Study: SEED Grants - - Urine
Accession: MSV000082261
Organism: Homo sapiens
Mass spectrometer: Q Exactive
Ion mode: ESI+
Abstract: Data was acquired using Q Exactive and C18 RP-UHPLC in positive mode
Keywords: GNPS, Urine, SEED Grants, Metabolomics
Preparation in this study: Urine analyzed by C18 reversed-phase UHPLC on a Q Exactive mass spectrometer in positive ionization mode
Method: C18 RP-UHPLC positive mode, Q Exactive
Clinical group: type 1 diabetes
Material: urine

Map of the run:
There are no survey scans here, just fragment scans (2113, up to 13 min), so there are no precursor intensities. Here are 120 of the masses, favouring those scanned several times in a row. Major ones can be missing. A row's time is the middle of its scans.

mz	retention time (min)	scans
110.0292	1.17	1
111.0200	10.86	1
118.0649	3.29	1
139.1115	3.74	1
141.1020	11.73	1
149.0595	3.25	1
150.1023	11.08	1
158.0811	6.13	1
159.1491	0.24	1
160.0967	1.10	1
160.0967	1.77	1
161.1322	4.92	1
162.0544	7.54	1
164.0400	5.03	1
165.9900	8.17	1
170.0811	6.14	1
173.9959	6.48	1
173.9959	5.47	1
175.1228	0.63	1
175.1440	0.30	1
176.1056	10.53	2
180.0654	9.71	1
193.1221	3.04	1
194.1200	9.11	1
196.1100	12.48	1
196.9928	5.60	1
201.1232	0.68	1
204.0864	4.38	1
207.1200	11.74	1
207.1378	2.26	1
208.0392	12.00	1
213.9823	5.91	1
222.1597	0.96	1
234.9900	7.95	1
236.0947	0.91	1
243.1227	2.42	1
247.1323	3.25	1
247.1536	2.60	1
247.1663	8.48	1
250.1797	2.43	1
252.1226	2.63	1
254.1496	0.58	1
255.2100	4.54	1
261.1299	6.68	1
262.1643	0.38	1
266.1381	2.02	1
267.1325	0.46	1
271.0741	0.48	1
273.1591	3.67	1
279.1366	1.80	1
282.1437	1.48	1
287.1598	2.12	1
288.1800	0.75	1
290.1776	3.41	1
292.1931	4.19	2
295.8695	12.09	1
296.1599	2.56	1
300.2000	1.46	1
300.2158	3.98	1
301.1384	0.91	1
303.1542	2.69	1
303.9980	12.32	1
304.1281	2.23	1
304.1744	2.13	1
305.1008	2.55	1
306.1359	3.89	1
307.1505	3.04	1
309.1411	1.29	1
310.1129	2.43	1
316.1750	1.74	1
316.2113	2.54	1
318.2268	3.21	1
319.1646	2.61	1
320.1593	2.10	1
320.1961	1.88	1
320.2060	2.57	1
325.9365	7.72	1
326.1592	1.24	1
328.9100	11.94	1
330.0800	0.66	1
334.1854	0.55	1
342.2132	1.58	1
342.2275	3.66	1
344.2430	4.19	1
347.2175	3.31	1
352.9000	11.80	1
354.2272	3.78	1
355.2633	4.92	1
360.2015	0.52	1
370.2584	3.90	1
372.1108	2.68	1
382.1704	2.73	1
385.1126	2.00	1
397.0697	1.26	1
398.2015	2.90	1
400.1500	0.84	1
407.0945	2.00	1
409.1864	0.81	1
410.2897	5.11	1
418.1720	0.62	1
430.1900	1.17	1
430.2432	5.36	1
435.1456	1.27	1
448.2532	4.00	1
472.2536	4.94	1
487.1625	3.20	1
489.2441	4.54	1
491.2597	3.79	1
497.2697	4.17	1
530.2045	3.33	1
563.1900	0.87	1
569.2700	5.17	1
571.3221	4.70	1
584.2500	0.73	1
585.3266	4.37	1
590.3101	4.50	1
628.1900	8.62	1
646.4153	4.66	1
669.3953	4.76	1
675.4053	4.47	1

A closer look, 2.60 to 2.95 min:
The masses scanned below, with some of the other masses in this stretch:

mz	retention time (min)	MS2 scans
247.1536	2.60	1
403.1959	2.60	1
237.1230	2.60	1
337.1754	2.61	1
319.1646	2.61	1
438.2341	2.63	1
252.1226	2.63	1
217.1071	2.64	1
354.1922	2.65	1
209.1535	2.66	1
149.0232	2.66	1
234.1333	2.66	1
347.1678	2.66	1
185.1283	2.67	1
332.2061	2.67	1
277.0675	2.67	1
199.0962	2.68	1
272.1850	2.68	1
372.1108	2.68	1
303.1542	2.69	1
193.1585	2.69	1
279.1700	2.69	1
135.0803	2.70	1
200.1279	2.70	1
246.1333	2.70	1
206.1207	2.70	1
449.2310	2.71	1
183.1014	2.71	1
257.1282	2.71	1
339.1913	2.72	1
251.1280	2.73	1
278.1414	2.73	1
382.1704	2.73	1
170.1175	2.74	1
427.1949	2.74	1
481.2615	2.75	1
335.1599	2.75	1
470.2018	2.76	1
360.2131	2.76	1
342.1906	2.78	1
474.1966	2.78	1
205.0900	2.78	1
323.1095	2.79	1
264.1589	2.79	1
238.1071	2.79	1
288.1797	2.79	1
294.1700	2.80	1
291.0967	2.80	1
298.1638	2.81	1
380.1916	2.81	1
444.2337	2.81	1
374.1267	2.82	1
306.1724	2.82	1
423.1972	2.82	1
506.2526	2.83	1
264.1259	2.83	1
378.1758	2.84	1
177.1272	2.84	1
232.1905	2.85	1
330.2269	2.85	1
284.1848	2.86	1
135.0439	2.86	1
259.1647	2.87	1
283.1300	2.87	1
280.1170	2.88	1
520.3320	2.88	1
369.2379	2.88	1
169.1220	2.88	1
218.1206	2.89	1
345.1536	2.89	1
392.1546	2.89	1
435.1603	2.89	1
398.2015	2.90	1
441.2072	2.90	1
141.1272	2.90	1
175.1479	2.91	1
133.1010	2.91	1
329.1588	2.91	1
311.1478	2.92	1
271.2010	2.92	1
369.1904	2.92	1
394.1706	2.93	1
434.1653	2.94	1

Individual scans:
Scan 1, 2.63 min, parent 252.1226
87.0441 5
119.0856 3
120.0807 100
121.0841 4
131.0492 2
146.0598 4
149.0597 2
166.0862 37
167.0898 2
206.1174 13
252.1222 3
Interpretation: Likely formula C13H17NO4 ([M+H]+, ion C13H18NO4+). Confidence 0.99.
Peaks: 252.1222: C13H18NO4+ precursor | 206.1174: C12H16NO2+ (loss of CH2O2) | 166.0862: C9H12NO2+ (loss of C4H6O2) | 120.0807: C8H10N+ (loss of C5H8O4) | 87.0441: C4H7O2+ (loss of C9H11NO2)

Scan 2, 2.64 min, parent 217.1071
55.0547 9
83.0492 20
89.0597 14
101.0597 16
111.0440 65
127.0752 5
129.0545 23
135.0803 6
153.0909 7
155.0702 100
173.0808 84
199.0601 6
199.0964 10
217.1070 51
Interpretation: Ion formula C10H17O5+; adduct and structure open. Confidence 0.99.
Peaks: 217.1070: C10H17O5+ precursor | 199.0964: C10H15O4+ (loss of H2O) | 173.0808: C8H13O4+ (loss of C2H4O) | 155.0702: C8H11O3+ (loss of C2H6O2) | 153.0909: C9H13O2+ (loss of CH2O2 + H2O) | 135.0803: C9H11O+ | 129.0545: C6H9O3+ (loss of C4H8O2) | 127.0752: C7H11O2+ (loss of C3H6O3) | 111.0440: C6H7O2+ (loss of C4H10O3) | 101.0597: C5H9O2+ (loss of C5H8O3) | 89.0597: C4H9O2+ (loss of C6H8O3) | 83.0492: C5H7O+ (loss of C5H10O4) | 55.0547: C4H7+ (loss of C6H10O5)

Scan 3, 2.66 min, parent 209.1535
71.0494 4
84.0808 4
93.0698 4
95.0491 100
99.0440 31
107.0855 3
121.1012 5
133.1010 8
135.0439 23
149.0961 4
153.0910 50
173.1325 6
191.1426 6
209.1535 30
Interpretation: Ion formula C13H21O2+; adduct and structure open. Confidence 1.00.
Peaks: 209.1535: C13H21O2+ precursor | 191.1426: C13H19O+ (loss of H2O) | 173.1325: C13H17+ (loss of 2 H2O) | 153.0910: C9H13O2+ (loss of C4H8) | 149.0961: C10H13O+ (loss of C3H8O) | 133.1010: C10H13+ (loss of C3H8O2) | 121.1012: C9H13+ (loss of C4H8O2) | 99.0440: C5H7O2+ (loss of C8H14) | 95.0491: C6H7O+ (loss of C7H14O) | 71.0494: C4H7O+ (loss of C9H14O)

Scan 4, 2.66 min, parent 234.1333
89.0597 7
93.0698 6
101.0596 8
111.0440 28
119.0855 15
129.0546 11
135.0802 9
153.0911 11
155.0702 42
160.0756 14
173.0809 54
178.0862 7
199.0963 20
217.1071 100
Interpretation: Ion formula C10H20NO5+; adduct and structure open. Confidence 1.00.
Peaks: 217.1071: C10H17O5+ (loss of NH3) | 199.0963: C10H15O4+ (loss of H2O + NH3) | 173.0809: C8H13O4+ (loss of C2H7NO) | 155.0702: C8H11O3+ | 153.0911: C9H13O2+ | 135.0802: C9H11O+ | 129.0546: C6H9O3+ (loss of C4H11NO2) | 119.0855: C9H11+ | 111.0440: C6H7O2+ | 101.0596: C5H9O2+ (loss of C5H11NO3) | 93.0698: C7H9+ | 89.0597: C4H9O2+ (loss of C6H11NO3)

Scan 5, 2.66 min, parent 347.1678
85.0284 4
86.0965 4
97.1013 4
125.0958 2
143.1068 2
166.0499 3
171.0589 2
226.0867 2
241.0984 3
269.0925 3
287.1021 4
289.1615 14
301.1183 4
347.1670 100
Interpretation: By mass alone: 143.1068 C8H15O2+, 125.0958 C8H13O+, 97.1013 C7H13+, 86.0965 C5H12N+, 85.0284 C4H5O2+.

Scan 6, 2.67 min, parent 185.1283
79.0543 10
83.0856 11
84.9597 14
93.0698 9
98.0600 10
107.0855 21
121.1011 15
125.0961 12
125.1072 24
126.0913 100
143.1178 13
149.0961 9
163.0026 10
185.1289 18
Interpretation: [M+H]+ of C9H16N2O2; a weak lead is N-[3-(2-oxopyrrolidin-1-yl)propyl]acetamide, CC(=O)NCCCN1CCCC1=O or something close to it. Confidence 0.51.
Structure candidates for C9H16N2O2 [M+H]+, most likely first: 43% N-[3-(2-oxopyrrolidin-1-yl)propyl]acetamide, CC(=O)NCCCN1CCCC1=O | 57% something else
Peaks: 185.1289: C9H17N2O2+ precursor | 143.1178: C7H15N2O+ (loss of C2H2O) | 126.0913: C7H12NO+ (loss of C2H5NO) | 125.1072: C7H13N2+ (loss of C2H4O2) | 125.0961: C8H13O+ (loss of CH4N2O) | 107.0855: C8H11+ (loss of CH6N2O2) | 98.0600: C5H8NO+ (loss of C4H9NO) | 93.0698: C7H9+ (loss of C2H8N2O2) | 83.0856: C6H11+ (loss of C3H6N2O2) | 79.0543: C6H7+ (loss of C3H10N2O2)

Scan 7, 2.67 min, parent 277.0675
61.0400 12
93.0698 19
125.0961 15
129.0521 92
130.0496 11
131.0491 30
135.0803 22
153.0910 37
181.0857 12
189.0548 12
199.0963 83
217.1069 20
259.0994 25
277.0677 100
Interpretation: Tentative composition C12H14NaO6+. Another ion of the same compound would help confirm this. Confidence 0.52.
Peaks: 277.0677: C12H14NaO6+ precursor | 189.0548: C11H9O3+ | 181.0857: C10H13O3+ (loss of C2HNaO3) | 153.0910: C9H13O2+ (loss of C3HNaO4) | 135.0803: C9H11O+ (loss of C3H3NaO5) | 131.0491: C9H7O+ (loss of C3H7NaO5) | 129.0521: C4H10NaO3+ (loss of C8H4O3) | 125.0961: C8H13O+ (loss of C4HNaO5) | 93.0698: C7H9+ (loss of C5H5NaO6)

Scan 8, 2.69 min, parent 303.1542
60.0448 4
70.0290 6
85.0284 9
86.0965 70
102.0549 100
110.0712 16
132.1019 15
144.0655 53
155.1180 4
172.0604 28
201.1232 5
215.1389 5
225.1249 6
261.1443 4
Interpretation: Likely formula C13H22N2O6 ([M+H]+, ion C13H23N2O6+). Confidence 0.90.
Peaks: 215.1389: C10H19N2O3+ (loss of C3H4O3) | 201.1232: C9H17N2O3+ (loss of C4H6O3) | 172.0604: C7H10NO4+ (loss of C6H13NO2) | 155.1180: C8H15N2O+ (loss of C5H8O5) | 144.0655: C6H10NO3+ (loss of C7H13NO3) | 132.1019: C6H14NO2+ (loss of C7H9NO4) | 102.0549: C4H8NO2+ | 86.0965: C5H12N+ | 85.0284: C4H5O2+ | 70.0290: C3H4NO+ | 60.0448: C2H6NO+

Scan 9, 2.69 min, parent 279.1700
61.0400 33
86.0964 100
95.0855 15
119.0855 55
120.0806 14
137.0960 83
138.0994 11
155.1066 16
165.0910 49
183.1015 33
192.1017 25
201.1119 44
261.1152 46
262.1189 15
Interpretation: Likely H-Leu-Phe-OH, CC(C)CC(N)C(=O)NC(Cc1ccccc1)C(=O)O or a close isomer (C15H22N2O3, [M+H]+). A better scan would help confirm this. Confidence 0.76.
Structure candidates for C15H22N2O3 [M+H]+, most likely first: 47% H-Leu-Phe-OH, CC(C)CC(N)C(=O)NC(Cc1ccccc1)C(=O)O | 7% H-Ile-Phe, CCC(C)C(N)C(=O)NC(Cc1ccccc1)C(=O)O | 46% something else
Peaks: 192.1017: C11H14NO2+ (loss of C4H9NO) | 183.1015: C10H15O3+ (loss of C5H8N2) | 165.0910: C10H13O2+ (loss of C5H10N2O) | 155.1066: C9H15O2+ (loss of C6H8N2O) | 137.0960: C9H13O+ (loss of C6H10N2O2) | 120.0806: C8H10N+ (loss of C7H13NO3) | 119.0855: C9H11+ (loss of C6H12N2O3) | 95.0855: C7H11+ (loss of C8H12N2O3) | 86.0964: C5H12N+ (loss of C10H11NO3)

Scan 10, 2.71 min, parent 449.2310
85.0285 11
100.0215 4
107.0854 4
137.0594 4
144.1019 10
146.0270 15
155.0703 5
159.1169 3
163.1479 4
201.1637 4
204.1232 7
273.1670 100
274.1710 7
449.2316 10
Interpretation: Formula candidates: C20H37N2O7S+, score 0.59. If C20H37N2O7S+: fragments: 273.1670 C18H25S+, 204.1232 C9H18NO4+, 201.1637 C15H21+, 163.1479 C12H19+, 155.0703 C8H11O3+, 146.0270 C5H8NO2S+, 144.1019 C7H14NO2+, 85.0285 C4H5O2+.

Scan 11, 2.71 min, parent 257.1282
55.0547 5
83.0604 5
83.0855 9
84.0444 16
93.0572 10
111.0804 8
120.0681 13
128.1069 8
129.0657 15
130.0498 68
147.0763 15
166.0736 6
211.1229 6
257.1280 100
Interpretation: Tentative composition C15H17N2O2+.

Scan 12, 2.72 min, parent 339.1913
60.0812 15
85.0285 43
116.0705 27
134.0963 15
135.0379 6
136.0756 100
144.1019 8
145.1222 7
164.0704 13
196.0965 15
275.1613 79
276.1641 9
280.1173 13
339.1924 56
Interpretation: Mass differences fit C3H9N to 280.1173. By mass alone: 145.1222 C8H17O2+, 144.1019 C7H14NO2+, 136.0756 C8H10NO+, 134.0963 C9H12N+, 116.0705 C5H10NO2+, 85.0285 C4H5O2+, 60.0812 C3H10N+.

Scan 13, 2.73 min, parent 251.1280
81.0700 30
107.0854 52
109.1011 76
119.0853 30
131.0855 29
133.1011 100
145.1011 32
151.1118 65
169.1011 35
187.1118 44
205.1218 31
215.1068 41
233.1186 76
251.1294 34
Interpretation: Likely formula C14H18O4 ([M+H]+, ion C14H19O4+). A better scan would help confirm this. Confidence 0.71.
Peaks: 251.1294: C14H19O4+ precursor | 215.1068: C14H15O2+ (loss of 2 H2O) | 205.1218: C13H17O2+ (loss of CH2O2) | 187.1118: C13H15O+ (loss of CH2O2 + H2O) | 169.1011: C13H13+ | 151.1118: C10H15O+ (loss of C4H4O3) | 145.1011: C11H13+ (loss of C3H6O4) | 133.1011: C10H13+ (loss of C4H6O4) | 131.0855: C10H11+ (loss of C4H8O4) | 119.0853: C9H11+ (loss of C5H8O4) | 109.1011: C8H13+ (loss of C6H6O4) | 107.0854: C8H11+ (loss of C6H8O4) | 81.0700: C6H9+ (loss of C8H10O4)

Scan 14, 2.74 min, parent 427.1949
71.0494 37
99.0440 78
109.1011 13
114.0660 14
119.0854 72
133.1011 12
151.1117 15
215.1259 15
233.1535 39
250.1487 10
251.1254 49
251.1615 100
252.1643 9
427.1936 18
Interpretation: Likely formula C20H28N4O5 ([M+Na]+, ion C20H28N4NaO5+). Another ion of the same compound would help confirm this. Confidence 0.74.
Peaks: 427.1936: C20H28N4NaO5+ precursor | 251.1615: C13H24NaO3+ (loss of C7H4N4O2) | 251.1254: C12H20NaO4+ (loss of C8H8N4O) | 233.1535: C15H21O2+ (loss of C5H7N4NaO3) | 151.1117: C10H15O+ | 133.1011: C10H13+ | 119.0854: C9H11+ | 114.0660: C4H8N3O+ | 109.1011: C8H13+ | 99.0440: C5H7O2+ | 71.0494: C4H7O+

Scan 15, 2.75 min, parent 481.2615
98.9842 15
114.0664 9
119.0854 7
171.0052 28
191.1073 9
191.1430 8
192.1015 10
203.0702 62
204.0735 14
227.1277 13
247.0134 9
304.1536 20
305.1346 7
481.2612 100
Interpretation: By mass alone: 119.0854 C9H11+, 114.0664 C4H8N3O+.

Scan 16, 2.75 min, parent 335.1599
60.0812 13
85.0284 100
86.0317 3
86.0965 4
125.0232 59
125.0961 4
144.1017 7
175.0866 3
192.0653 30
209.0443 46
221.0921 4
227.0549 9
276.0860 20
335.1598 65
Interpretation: Likely formula C17H22N2O5 ([M+H]+, ion C17H23N2O5+). Confidence 0.75.
Peaks: 335.1598: C17H23N2O5+ precursor | 276.0860: C14H14NO5+ (loss of C3H9N) | 209.0443: C10H9O5+ (loss of C7H14N2) | 192.0653: C10H10NO3+ (loss of C7H13NO2) | 144.1017: C7H14NO2+ (loss of C10H9NO3) | 125.0232: C6H5O3+ | 85.0284: C4H5O2+ | 60.0812: C3H10N+

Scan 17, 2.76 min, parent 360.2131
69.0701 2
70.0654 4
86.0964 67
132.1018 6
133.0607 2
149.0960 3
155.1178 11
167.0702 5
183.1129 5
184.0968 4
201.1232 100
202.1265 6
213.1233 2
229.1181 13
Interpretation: [M+H]+ of C16H29N3O6; a weak lead is Asp-Ile-Ile, CCC(C)C(NC(=O)C(NC(=O)C(N)CC(=O)O)C(C)CC)C(=O)O or something close to it. Confidence 0.51.
Peaks: 229.1181: C10H17N2O4+ (loss of C6H13NO2) | 201.1232: C9H17N2O3+ (loss of C7H13NO3) | 183.1129: C9H15N2O2+ (loss of C7H15NO4) | 167.0702: C9H11O3+ (loss of C7H19N3O3) | 155.1178: C8H15N2O+ | 132.1018: C6H14NO2+ | 86.0964: C5H12N+ | 70.0654: C4H8N+

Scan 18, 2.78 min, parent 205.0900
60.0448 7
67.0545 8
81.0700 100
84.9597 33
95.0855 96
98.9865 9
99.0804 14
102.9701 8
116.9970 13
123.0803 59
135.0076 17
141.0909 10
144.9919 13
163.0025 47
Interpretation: Tentative composition C9H17O3S+. Confidence 0.51.
Peaks: 141.0909: C8H13O2+ (loss of CH4OS) | 123.0803: C8H11O+ | 99.0804: C6H11O+ (loss of C3H6O2S) | 95.0855: C7H11+ (loss of C2H6O3S) | 81.0700: C6H9+ (loss of C3H8O3S) | 67.0545: C5H7+ (loss of C4H10O3S)

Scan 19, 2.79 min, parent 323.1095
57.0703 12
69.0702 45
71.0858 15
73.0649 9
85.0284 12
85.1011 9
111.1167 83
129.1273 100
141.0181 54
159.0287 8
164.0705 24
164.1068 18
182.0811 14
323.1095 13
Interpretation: Tentative composition C14H20NaO7+. Another ion of the same compound would help confirm this. Confidence 0.72.
Peaks: 323.1095: C14H20NaO7+ precursor | 159.0287: C6H7O5+ (loss of C8H13NaO2) | 141.0181: C6H5O4+ (loss of C8H15NaO3) | 129.1273: C8H17O+ (loss of C6H3NaO6) | 111.1167: C8H15+ | 85.1011: C6H13+ | 85.0284: C4H5O2+ | 73.0649: C4H9O+ | 71.0858: C5H11+ | 69.0702: C5H9+ | 57.0703: C4H9+

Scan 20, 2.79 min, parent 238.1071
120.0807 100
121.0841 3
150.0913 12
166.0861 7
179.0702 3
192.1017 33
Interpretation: Likely formula C12H15NO4 ([M+H]+, ion C12H16NO4+). Confidence 0.98.
Structure candidates for C12H15NO4 [M+H]+, most likely first: 21% N-lactoyl-phenylalanine, CC(O)C(=O)NC(Cc1ccccc1)C(=O)O | 79% something else
Peaks: 192.1017: C11H14NO2+ (loss of CH2O2) | 166.0861: C9H12NO2+ (loss of C3H4O2) | 150.0913: C9H12NO+ (loss of C3H4O3) | 120.0807: C8H10N+ (loss of C4H6O4)

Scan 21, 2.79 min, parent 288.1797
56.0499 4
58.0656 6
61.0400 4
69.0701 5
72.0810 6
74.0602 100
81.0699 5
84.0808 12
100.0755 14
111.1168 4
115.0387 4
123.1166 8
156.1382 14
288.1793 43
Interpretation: Tentative composition C14H26NO5+. Confidence 0.78.
Peaks: 288.1793: C14H26NO5+ precursor | 156.1382: C9H18NO+ (loss of C5H8O4) | 123.1166: C9H15+ (loss of C5H11NO5) | 111.1168: C8H15+ (loss of C6H11NO5) | 100.0755: C5H10NO+ (loss of C9H16O4) | 84.0808: C5H10N+ | 81.0699: C6H9+ | 74.0602: C3H8NO+ | 72.0810: C4H10N+ | 69.0701: C5H9+ | 58.0656: C3H8N+

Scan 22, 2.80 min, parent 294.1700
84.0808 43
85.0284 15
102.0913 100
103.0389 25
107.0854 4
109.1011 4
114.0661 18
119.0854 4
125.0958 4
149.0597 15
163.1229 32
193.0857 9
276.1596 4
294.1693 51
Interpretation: Ion formula C16H24NO4+; adduct and structure open. Confidence 0.92. Likely class: Fatty Acyls. A better scan would help confirm this.
Peaks: 294.1693: C16H24NO4+ precursor | 193.0857: C11H13O3+ (loss of C5H11NO) | 149.0597: C9H9O2+ (loss of C7H15NO2) | 119.0854: C9H11+ (loss of C7H13NO4) | 103.0389: C4H7O3+ (loss of C12H17NO) | 102.0913: C5H12NO+ (loss of C11H12O3) | 85.0284: C4H5O2+ | 84.0808: C5H10N+

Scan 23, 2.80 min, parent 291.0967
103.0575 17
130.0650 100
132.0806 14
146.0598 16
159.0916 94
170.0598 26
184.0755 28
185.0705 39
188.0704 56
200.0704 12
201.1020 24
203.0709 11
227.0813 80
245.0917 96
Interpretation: Tentatively Malonyltryptophan, O=C(O)CC(=O)NC(Cc1c[nH]c2ccccc12)C(=O)O (C14H14N2O5, [M+H]+). Confidence 0.66. Likely class: Carboxylic acids and derivatives.
Structure candidates for C14H14N2O5 [M+H]+, most likely first: 66% Malonyltryptophan, O=C(O)CC(=O)NC(Cc1c[nH]c2ccccc12)C(=O)O | 34% something else
Peaks: 245.0917: C13H13N2O3+ (loss of CH2O2) | 227.0813: C13H11N2O2+ (loss of CH2O2 + H2O) | 203.0709: C12H11O3+ (loss of C2H4N2O2) | 201.1020: C12H13N2O+ (loss of C2H2O4) | 200.0704: C12H10NO2+ (loss of C2H5NO3) | 188.0704: C11H10NO2+ (loss of C3H5NO3) | 185.0705: C11H9N2O+ (loss of C3H6O4) | 184.0755: C12H10NO+ (loss of C2H5NO4) | 170.0598: C11H8NO+ (loss of C3H7NO4) | 159.0916: C10H11N2+ (loss of C4H4O5) | 146.0598: C9H8NO+ (loss of C5H7NO4) | 132.0806: C9H10N+ (loss of C5H5NO5) | 130.0650: C9H8N+ (loss of C5H7NO5)

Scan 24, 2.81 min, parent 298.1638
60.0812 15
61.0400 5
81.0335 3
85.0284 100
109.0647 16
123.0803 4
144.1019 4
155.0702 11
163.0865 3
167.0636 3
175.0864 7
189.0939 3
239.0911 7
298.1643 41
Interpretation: Tentative composition C15H24NO5+. Another ion of the same compound would help confirm this. Confidence 0.89.
Peaks: 298.1643: C15H24NO5+ precursor | 239.0911: C12H15O5+ (loss of C3H9N) | 155.0702: C8H11O3+ (loss of C7H13NO2) | 144.1019: C7H14NO2+ (loss of C8H10O3) | 109.0647: C7H9O+ (loss of C8H15NO4) | 85.0284: C4H5O2+ | 60.0812: C3H10N+

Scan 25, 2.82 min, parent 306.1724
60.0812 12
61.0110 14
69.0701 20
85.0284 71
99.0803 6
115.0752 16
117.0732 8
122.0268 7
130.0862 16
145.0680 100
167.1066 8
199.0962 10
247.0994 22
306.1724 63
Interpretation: Likely formula C14H27NO4S ([M+H]+, ion C14H28NO4S+). Confidence 0.79.
Structure candidates for C14H27NO4S [M+H]+, most likely first: 21% CSCCCCCC(=O)OC(CC(=O)[O-])C[N+](C)(C)C (in silico) | 79% something else
Peaks: 306.1724: C14H28NO4S+ precursor | 247.0994: C11H19O4S+ (loss of C3H9N) | 199.0962: C10H15O4+ | 167.1066: C10H15O2+ | 145.0680: C7H13OS+ (loss of C7H15NO3) | 130.0862: C6H12NO2+ (loss of C8H16O2S) | 122.0268: C3H8NO2S+ (loss of C11H20O2) | 117.0732: C6H13S+ (loss of C8H15NO4) | 115.0752: C6H11O2+ (loss of C8H17NO2S) | 99.0803: C6H11O+ | 85.0284: C4H5O2+ | 69.0701: C5H9+ | 61.0110: C2H5S+ | 60.0812: C3H10N+

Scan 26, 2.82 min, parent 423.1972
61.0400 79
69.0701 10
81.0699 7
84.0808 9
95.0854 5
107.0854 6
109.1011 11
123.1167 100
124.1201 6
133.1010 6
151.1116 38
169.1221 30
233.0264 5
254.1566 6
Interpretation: Formula candidates: C17H31N2O10+, score 0.52. If C17H31N2O10+: fragment formulas: 169.1221 C10H17O2+, 151.1116 C10H15O+, 133.1010 C10H13+, 123.1167 C9H15+, 109.1011 C8H13+, 107.0854 C8H11+, 95.0854 C7H11+, 84.0808 C5H10N+, 81.0699 C6H9+, 69.0701 C5H9+.

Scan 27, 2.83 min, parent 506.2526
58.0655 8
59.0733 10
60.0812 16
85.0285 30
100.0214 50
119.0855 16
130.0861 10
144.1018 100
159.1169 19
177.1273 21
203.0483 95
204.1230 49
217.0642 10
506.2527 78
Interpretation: By mass alone: 159.1169 C12H15+, 144.1018 C7H14NO2+, 130.0861 C6H12NO2+, 119.0855 C9H11+, 85.0285 C4H5O2+, 60.0812 C3H10N+, 58.0655 C3H8N+. Formula candidates: C22H40N3O8S+, score 0.36.

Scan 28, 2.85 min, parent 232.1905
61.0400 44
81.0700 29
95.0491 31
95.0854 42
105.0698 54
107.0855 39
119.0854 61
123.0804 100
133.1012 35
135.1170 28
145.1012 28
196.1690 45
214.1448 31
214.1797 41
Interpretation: Tentative composition C12H26NO3+. Confidence 0.78.
Peaks: 214.1797: C12H24NO2+ (loss of H2O) | 196.1690: C12H22NO+ (loss of 2 H2O) | 135.1170: C10H15+ | 133.1012: C10H13+ | 123.0804: C8H11O+ | 119.0854: C9H11+ | 107.0855: C8H11+ | 105.0698: C8H9+ | 95.0854: C7H11+ | 95.0491: C6H7O+ | 81.0700: C6H9+

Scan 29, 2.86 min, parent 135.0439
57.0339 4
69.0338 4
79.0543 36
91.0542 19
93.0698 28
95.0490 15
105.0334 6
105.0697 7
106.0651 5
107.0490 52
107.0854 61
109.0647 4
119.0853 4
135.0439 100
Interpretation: Ion formula C8H7O2+; adduct and structure open. Confidence 1.00.
Peaks: 135.0439: C8H7O2+ precursor | 107.0490: C7H7O+ (loss of CO) | 105.0334: C7H5O+ (loss of CH2O) | 91.0542: C7H7+ (loss of CO2) | 79.0543: C6H7+ (loss of C2O2) | 69.0338: C4H5O+ (loss of C4H2O)

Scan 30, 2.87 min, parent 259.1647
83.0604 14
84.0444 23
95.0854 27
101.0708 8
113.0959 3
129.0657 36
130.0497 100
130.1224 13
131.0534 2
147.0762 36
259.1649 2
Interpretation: [M+H]+ of C12H22N2O4; a weak lead is 4-methylhexanoylglutamine, CCC(C)CCC(=O)NC(CCC(N)=O)C(=O)O or something close to it. Confidence 0.53.
Peaks: 259.1649: C12H23N2O4+ precursor | 147.0762: C5H11N2O3+ (loss of C7H12O) | 130.1224: C7H16NO+ (loss of C5H7NO3) | 130.0497: C5H8NO3+ (loss of C7H15NO) | 129.0657: C5H9N2O2+ (loss of C7H14O2) | 101.0708: C4H9N2O+ (loss of C8H14O3) | 95.0854: C7H11+ (loss of C5H12N2O4) | 84.0444: C4H6NO+ (loss of C8H17NO3) | 83.0604: C4H7N2+ (loss of C8H16O4)

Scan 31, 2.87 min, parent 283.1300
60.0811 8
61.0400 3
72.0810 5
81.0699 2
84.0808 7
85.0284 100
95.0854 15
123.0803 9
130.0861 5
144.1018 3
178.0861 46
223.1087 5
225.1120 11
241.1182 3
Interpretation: By mass alone: 123.0803 C8H11O+, 95.0854 C7H11+, 85.0284 C4H5O2+, 84.0808 C5H10N+, 60.0811 C3H10N+.

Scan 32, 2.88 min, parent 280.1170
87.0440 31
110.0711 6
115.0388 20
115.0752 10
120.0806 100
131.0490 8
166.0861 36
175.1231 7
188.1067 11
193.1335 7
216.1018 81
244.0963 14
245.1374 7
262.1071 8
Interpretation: Tentatively 5-[[(1S)-1-carboxy-2-phenylethyl]amino]-5-oxopentanoic acid, O=C(O)CCCC(=O)NC(Cc1ccccc1)C(=O)O (C14H17NO5, [M+H]+). Confidence 0.60. Likely class: Carboxylic acids and derivatives.
Structure candidates for C14H17NO5 [M+H]+, most likely first: 60% 5-[[(1S)-1-carboxy-2-phenylethyl]amino]-5-oxopentanoic acid, O=C(O)CCCC(=O)NC(Cc1ccccc1)C(=O)O | 40% something else
Peaks: 262.1071: C14H16NO4+ (loss of H2O) | 244.0963: C14H14NO3+ (loss of 2 H2O) | 216.1018: C13H14NO2+ (loss of CH2O2 + H2O) | 188.1067: C12H14NO+ (loss of C2H4O4) | 166.0861: C9H12NO2+ (loss of C5H6O3) | 131.0490: C9H7O+ (loss of C5H11NO4) | 120.0806: C8H10N+ (loss of C6H8O5) | 115.0752: C6H11O2+ (loss of C8H7NO3) | 115.0388: C5H7O3+ (loss of C9H11NO2) | 87.0440: C4H7O2+ (loss of C10H11NO3)

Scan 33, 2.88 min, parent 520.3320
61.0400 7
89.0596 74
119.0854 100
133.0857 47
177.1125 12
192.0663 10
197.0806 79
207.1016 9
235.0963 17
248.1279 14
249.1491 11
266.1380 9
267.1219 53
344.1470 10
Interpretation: Tentatively undecaethylene glycol, OCCOCCOCCOCCOCCOCCOCCOCCOCCOCCOCCO (C22H46O12, [M+NH4]+). Confidence 0.58. Likely class: Organooxygen compounds.
Structure candidates for C22H46O12 [M+NH4]+, most likely first: 58% undecaethylene glycol, OCCOCCOCCOCCOCCOCCOCCOCCOCCOCCOCCO | 42% something else
Peaks: 267.1219: C14H19O5+ | 266.1380: C14H20NO4+ | 249.1491: C15H21O3+ | 248.1279: C14H18NO3+ | 235.0963: C13H15O4+ | 207.1016: C12H15O3+ | 197.0806: C10H13O4+ | 192.0663: C10H10NO3+ | 177.1125: C8H17O4+ | 133.0857: C6H13O3+ | 119.0854: C9H11+ | 89.0596: C4H9O2+

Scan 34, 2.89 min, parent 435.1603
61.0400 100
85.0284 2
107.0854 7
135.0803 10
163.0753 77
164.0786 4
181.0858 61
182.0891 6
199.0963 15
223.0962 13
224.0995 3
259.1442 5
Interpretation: Formula candidates: C17H27N2O11+, score 0.73. If right, neutral C17H26N2O11, [M+H]+. If C17H27N2O11+: fragments: 259.1442 C15H19N2O2+, 223.0962 C12H15O4+, 199.0963 C10H15O4+, 181.0858 C10H13O3+, 163.0753 C10H11O2+, 135.0803 C9H11O+, 107.0854 C8H11+.

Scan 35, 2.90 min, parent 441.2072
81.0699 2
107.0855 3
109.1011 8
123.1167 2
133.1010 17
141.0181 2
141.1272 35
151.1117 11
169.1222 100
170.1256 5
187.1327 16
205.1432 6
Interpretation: By mass alone: 169.1222 C10H17O2+, 151.1117 C10H15O+, 141.1272 C9H17O+, 133.1010 C10H13+, 109.1011 C8H13+.

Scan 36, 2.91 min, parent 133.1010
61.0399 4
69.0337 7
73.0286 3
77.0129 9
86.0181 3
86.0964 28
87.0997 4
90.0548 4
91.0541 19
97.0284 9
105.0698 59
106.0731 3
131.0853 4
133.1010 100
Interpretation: Mass differences fit C2H4 to 105.0698, C3H6 to 91.0541. By mass alone: 131.0853 C10H11+, 105.0698 C8H9+, 91.0541 C7H7+.

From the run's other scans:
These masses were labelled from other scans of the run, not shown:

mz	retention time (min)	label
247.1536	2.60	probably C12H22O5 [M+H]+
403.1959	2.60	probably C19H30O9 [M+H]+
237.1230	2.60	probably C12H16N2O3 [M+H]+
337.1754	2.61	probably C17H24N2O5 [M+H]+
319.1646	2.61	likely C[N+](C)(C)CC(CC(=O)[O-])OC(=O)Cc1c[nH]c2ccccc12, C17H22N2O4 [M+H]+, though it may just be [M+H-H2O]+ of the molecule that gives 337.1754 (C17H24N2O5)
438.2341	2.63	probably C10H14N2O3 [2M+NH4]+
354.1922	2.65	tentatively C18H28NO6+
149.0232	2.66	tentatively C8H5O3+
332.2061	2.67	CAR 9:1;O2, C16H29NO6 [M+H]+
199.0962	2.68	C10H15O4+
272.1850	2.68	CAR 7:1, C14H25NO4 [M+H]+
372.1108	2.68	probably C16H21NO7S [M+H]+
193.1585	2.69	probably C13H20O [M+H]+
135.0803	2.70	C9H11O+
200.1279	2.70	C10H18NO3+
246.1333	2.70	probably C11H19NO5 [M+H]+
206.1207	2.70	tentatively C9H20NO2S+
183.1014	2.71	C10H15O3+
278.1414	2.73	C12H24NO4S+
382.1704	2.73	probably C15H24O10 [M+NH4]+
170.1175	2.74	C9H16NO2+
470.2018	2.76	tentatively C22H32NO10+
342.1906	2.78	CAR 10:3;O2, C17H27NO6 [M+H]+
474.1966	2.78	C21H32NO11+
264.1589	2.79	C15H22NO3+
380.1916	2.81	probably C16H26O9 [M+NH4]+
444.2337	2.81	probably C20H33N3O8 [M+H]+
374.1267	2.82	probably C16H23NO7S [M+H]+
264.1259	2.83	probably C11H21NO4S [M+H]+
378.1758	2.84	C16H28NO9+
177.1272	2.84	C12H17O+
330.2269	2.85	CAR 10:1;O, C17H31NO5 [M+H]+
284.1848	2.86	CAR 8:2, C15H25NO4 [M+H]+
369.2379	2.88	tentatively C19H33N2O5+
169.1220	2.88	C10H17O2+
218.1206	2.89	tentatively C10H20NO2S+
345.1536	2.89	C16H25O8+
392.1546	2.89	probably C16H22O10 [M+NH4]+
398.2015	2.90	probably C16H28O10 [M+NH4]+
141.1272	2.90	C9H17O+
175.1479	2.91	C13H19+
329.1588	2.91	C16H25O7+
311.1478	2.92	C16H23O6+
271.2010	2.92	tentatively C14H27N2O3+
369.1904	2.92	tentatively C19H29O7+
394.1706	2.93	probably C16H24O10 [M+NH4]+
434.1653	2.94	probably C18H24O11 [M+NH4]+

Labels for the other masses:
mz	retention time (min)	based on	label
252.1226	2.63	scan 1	probably C13H17NO4 [M+H]+
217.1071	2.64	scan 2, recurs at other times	C10H17O5+ (perhaps background, or a peak's tail)
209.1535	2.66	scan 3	C13H21O2+
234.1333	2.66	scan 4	C10H20NO5+
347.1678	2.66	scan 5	no label
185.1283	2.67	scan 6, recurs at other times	tentatively N-[3-(2-oxopyrrolidin-1-yl)propyl]acetamide or an isomer, C9H16N2O2 [M+H]+ (perhaps background, or a peak's tail)
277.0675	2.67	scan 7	tentatively C12H14NaO6+
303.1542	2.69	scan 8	probably C13H22N2O6 [M+H]+
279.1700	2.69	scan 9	likely H-Leu-Phe-OH or an isomer, C15H22N2O3 [M+H]+
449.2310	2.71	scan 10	no label
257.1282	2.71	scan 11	tentatively C15H17N2O2+
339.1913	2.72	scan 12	no label
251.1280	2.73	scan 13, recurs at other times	probably C14H18O4 [M+H]+ (perhaps background, or a peak's tail)
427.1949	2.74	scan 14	probably C20H28N4O5 [M+Na]+
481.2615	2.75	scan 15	no label
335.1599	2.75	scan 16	probably C17H22N2O5 [M+H]+
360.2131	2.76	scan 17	tentatively Asp-Ile-Ile or an isomer, C16H29N3O6 [M+H]+
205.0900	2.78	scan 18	tentatively C9H17O3S+
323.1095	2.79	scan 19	tentatively C14H20NaO7+
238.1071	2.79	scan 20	probably C12H15NO4 [M+H]+
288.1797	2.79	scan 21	tentatively C14H26NO5+
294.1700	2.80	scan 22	probably C16H24NO4+
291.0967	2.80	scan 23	tentatively Malonyltryptophan, C14H14N2O5 [M+H]+
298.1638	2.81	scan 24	tentatively C15H24NO5+
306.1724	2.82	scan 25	probably C14H27NO4S [M+H]+
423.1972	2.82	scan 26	no label
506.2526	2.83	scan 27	no label
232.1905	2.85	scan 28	tentatively C12H26NO3+
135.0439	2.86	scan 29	C8H7O2+
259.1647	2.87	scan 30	tentatively 4-methylhexanoylglutamine or an isomer, C12H22N2O4 [M+H]+
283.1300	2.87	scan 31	no label
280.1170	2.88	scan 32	tentatively 5-[[(1S)-1-carboxy-2-phenylethyl]amino]-5-oxopentanoic acid, C14H17NO5 [M+H]+
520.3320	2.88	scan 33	tentatively undecaethylene glycol, C22H46O12 [M+NH4]+, usually a lab contaminant
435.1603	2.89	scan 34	no label
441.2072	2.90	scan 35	no label
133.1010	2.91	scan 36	no label